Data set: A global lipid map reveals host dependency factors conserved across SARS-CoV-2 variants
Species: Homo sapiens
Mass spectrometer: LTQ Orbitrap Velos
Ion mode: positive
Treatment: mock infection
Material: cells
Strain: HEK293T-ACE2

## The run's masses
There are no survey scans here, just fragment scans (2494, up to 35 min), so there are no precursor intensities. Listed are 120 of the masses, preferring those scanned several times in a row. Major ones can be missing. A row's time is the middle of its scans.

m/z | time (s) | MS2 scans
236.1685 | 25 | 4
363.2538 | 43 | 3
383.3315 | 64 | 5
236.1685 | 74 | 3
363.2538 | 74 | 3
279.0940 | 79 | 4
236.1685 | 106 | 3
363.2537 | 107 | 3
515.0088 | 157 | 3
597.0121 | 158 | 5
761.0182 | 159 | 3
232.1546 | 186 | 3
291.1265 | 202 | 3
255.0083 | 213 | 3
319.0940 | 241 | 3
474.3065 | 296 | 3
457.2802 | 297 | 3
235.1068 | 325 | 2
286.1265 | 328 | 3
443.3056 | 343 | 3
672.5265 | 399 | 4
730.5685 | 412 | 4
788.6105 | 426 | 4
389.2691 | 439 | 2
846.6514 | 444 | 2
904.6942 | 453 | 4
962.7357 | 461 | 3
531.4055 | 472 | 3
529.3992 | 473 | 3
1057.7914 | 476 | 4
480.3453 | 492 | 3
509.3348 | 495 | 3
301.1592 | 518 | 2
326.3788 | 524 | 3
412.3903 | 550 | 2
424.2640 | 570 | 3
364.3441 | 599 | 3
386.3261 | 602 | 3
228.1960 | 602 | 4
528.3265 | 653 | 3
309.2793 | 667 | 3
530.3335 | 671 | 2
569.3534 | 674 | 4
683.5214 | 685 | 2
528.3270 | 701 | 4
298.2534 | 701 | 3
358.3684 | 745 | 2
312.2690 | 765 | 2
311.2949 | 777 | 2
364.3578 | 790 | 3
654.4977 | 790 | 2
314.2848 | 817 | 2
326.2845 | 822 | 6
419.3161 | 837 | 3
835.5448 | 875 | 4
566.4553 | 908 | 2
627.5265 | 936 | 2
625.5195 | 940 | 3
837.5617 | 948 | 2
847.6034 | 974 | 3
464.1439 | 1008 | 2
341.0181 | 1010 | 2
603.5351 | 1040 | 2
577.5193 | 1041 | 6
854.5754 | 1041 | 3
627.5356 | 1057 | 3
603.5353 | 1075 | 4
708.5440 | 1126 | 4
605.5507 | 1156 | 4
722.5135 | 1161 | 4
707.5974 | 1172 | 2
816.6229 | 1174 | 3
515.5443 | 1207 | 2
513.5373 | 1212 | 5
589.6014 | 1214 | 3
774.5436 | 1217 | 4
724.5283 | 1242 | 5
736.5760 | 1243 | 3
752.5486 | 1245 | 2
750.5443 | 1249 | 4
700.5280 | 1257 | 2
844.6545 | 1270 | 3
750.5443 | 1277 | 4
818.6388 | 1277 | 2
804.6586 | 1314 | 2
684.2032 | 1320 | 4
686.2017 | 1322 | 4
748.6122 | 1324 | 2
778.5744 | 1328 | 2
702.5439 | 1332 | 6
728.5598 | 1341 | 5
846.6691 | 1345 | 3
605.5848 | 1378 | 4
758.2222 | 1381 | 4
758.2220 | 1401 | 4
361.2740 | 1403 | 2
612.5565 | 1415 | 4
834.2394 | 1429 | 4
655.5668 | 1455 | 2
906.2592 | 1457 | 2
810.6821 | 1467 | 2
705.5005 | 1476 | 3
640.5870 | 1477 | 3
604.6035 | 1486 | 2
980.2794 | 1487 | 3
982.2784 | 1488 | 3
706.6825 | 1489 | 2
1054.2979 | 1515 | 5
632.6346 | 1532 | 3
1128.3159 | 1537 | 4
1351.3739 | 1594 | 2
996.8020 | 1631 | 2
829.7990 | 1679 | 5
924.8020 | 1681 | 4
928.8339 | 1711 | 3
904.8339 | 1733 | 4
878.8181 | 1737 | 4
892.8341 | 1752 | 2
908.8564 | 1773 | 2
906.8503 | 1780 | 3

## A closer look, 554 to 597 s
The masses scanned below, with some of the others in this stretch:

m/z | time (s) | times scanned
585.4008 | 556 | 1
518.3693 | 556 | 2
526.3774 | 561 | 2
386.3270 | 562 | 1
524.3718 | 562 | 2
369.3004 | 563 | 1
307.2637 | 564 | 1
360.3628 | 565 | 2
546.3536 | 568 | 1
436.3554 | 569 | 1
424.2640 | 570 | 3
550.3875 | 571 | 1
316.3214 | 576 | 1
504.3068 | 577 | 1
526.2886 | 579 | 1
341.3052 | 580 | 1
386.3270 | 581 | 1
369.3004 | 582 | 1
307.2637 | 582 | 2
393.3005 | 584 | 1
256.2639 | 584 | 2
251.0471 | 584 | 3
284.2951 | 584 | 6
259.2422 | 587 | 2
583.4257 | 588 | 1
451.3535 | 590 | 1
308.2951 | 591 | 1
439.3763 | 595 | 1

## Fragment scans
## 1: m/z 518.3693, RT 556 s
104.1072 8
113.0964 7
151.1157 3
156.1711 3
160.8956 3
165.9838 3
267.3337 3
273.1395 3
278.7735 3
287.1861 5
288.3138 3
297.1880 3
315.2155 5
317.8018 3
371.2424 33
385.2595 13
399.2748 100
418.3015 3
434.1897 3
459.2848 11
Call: Likely formula C27H48O8 ([M+NH4]+, ion C27H52NO8+). (p = 0.84).
Peak formulas, by exact mass:
  399.2748: C22H39O6+
  385.2595: C21H37O6+
  371.2424: C20H35O6+
  287.1861: C15H27O5+
  113.0964: C7H13O+
Structure candidates for C27H48O8 [M+NH4]+, most likely first:
  CCCCCCC(=O)OCC(COC(=O)CCCC)(COC(=O)CCCC)COC(=O)CCCC (in silico): 0.18
  CCCCCC(=O)OCC(COC(=O)CCCC)(COC(=O)CCCC)COC(=O)CCCCC: 0.07
  not listed: 0.75

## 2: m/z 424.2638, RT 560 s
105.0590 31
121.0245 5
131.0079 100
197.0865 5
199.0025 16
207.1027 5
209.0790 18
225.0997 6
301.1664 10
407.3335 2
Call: Ion formula C30H34NO+; adduct and structure open. A better scan would help confirm this. Much of the strong signal is not assigned to this ion.

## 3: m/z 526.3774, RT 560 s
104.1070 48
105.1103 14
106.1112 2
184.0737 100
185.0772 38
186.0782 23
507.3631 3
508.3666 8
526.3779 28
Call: Ion formula probably C26H55NO7P+. What was isolated is the M+2 isotope of that ion. (p = 0.86)

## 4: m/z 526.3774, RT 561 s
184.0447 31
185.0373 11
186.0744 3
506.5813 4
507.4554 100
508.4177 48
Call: Ion formula probably C26H55NO7P+. What was isolated is the M+2 isotope of that ion.

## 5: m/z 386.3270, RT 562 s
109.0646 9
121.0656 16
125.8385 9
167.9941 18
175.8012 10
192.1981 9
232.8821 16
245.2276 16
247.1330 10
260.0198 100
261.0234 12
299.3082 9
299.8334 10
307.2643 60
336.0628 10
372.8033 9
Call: Ion formula probably C22H44NO4+.

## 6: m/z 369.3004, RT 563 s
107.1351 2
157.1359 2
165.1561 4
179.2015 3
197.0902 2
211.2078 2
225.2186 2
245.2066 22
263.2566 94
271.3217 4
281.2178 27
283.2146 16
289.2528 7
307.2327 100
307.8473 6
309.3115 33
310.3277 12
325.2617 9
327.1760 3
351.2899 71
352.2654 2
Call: Ion formula probably C22H41O4+. Much of the strong signal is not assigned to this ion.

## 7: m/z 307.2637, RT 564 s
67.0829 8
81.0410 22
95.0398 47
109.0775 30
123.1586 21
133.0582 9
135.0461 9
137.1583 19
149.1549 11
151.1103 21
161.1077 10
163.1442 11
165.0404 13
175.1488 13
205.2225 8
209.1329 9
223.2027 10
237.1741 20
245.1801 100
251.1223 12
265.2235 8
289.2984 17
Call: Ion formula C20H35O2+; adduct and structure open. A better scan would help confirm this. Much of the strong signal is not assigned to this ion.

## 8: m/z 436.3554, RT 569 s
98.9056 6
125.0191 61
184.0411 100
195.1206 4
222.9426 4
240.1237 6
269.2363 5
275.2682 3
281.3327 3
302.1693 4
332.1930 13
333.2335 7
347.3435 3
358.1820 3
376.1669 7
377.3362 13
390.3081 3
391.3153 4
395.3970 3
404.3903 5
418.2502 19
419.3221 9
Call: Ion formula probably C23H51NO4P+. A better scan would help confirm this.

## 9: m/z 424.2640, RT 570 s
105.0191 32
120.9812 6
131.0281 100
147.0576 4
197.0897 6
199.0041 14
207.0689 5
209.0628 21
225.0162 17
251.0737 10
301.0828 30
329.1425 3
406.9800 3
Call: Ion formula C30H34NO+; adduct and structure open. A better scan would help confirm this. Much of the strong signal is not assigned to this ion.

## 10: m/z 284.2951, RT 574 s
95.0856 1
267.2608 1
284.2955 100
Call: Ion formula C18H38NO+; adduct and structure open. A better scan would help confirm this. (p = 0.95).
Peak formulas, by exact mass:
  284.2955: C18H38NO+ precursor
  95.0856: C7H11+

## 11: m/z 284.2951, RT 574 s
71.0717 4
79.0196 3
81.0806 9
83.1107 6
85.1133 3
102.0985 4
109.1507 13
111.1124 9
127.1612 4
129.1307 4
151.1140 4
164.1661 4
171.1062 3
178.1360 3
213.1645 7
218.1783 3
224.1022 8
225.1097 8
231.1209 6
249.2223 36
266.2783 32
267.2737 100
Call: Ion formula probably C18H38NO+. Much of the strong signal is not assigned to this ion.

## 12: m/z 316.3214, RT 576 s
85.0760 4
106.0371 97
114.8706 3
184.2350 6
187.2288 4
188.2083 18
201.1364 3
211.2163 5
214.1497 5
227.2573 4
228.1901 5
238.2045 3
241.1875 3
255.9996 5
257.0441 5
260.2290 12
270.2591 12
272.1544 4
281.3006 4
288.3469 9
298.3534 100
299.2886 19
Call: Ion formula probably C19H42NO2+. Much of the strong signal is not assigned to this ion.

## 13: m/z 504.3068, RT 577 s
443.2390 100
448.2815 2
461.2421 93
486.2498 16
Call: Ion formula probably C23H48NNaO7P+. A better scan would help confirm this. Much of the strong signal is not assigned to this ion.

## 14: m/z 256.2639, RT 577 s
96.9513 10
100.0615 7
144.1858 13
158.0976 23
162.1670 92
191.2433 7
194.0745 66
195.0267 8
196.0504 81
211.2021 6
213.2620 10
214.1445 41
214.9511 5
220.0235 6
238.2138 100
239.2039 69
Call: Ion formula C16H34NO+; adduct and structure open. A better scan would help confirm this. Much of the strong signal is not assigned to this ion.

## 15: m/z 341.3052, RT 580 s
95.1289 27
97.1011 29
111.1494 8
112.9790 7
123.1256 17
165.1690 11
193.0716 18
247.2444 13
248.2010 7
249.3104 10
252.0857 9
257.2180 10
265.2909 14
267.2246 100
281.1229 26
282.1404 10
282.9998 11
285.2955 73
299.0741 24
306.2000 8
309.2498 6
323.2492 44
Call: Ion formula probably C21H41O3+. Much of the strong signal is not assigned to this ion.

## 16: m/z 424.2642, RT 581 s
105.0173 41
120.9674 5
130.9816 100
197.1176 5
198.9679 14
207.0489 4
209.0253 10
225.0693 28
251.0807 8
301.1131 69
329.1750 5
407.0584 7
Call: Ion formula C30H34NO+; adduct and structure open. A better scan would help confirm this. Much of the strong signal is not assigned to this ion.

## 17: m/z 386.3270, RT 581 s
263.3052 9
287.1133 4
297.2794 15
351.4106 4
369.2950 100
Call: Ion formula C22H44NO4+; adduct and structure open.

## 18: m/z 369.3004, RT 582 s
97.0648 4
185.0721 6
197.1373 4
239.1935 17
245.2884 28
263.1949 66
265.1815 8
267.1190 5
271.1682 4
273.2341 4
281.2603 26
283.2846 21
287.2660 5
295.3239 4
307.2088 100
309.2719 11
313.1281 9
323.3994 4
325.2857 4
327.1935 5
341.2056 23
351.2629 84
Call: Ion formula probably C22H41O4+. Much of the strong signal is not assigned to this ion.

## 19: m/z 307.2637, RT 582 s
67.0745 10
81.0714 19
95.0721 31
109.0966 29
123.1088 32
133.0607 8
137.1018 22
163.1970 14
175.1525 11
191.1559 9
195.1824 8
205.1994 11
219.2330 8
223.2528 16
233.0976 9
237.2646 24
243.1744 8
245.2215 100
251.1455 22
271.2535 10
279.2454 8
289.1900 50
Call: Ion formula probably C20H35O2+. A better scan would help confirm this. Much of the strong signal is not assigned to this ion.

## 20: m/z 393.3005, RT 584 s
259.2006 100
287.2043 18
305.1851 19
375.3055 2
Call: Ion formula probably C24H41O4+. A better scan would help confirm this. Much of the strong signal is not assigned to this ion.

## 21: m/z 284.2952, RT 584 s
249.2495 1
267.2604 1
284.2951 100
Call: Ion formula C18H38NO+; adduct and structure open. A better scan would help confirm this.

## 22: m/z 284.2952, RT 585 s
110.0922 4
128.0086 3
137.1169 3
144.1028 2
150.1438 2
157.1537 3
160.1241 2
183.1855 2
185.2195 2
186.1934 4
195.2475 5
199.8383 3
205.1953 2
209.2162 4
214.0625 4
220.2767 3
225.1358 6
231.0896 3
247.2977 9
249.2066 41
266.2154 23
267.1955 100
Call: Ion formula probably C18H38NO+. Much of the strong signal is not assigned to this ion.

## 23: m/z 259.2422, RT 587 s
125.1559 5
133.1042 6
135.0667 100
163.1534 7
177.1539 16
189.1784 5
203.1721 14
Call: Ion formula C19H31+; adduct and structure open. A better scan would help confirm this. Much of the strong signal is not assigned to this ion.

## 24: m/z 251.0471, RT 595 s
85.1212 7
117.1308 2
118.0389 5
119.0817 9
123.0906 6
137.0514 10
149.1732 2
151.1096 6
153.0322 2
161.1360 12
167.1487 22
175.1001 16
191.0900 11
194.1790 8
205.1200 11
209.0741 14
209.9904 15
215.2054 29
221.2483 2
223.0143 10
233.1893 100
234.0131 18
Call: Ion formula probably C12H12O4P+. A better scan would help confirm this. Much of the strong signal is not assigned to this ion.

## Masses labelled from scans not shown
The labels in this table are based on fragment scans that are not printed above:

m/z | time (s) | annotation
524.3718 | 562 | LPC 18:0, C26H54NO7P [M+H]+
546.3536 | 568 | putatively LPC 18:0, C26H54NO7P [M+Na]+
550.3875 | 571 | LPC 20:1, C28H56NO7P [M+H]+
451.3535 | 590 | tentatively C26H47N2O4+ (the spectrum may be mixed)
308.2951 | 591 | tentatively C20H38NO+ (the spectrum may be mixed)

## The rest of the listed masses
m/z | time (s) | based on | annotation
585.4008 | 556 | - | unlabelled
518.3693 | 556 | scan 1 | probably C27H48O8 [M+NH4]+
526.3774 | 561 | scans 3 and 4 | perhaps an isotope peak of C26H55NO7P+
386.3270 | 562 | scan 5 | tentatively C22H44NO4+
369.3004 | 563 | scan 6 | tentatively C22H41O4+ (the spectrum may be mixed)
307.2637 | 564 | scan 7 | probably C20H35O2+ (the spectrum may be mixed)
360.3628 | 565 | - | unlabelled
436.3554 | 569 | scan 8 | tentatively C23H51NO4P+
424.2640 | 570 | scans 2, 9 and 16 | probably C30H34NO+ (the spectrum may be mixed)
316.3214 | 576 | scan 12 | tentatively C19H42NO2+ (the spectrum may be mixed)
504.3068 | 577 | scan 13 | tentatively C23H48NNaO7P+ (the spectrum may be mixed)
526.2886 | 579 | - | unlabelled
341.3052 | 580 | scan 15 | tentatively C21H41O3+ (the spectrum may be mixed)
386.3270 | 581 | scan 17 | probably C22H44NO4+
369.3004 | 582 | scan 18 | tentatively C22H41O4+ (the spectrum may be mixed)
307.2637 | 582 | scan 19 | tentatively C20H35O2+ (the spectrum may be mixed)
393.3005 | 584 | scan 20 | tentatively C24H41O4+ (the spectrum may be mixed)
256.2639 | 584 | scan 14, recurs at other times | probably C16H34NO+ (the spectrum may be mixed) (perhaps background, or a peak's tail)
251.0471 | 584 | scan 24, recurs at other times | tentatively C12H12O4P+ (the spectrum may be mixed) (perhaps background, or a peak's tail)
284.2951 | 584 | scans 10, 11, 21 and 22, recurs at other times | probably C18H38NO+ (perhaps background, or a peak's tail)
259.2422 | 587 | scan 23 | probably C19H31+ (the spectrum may be mixed)
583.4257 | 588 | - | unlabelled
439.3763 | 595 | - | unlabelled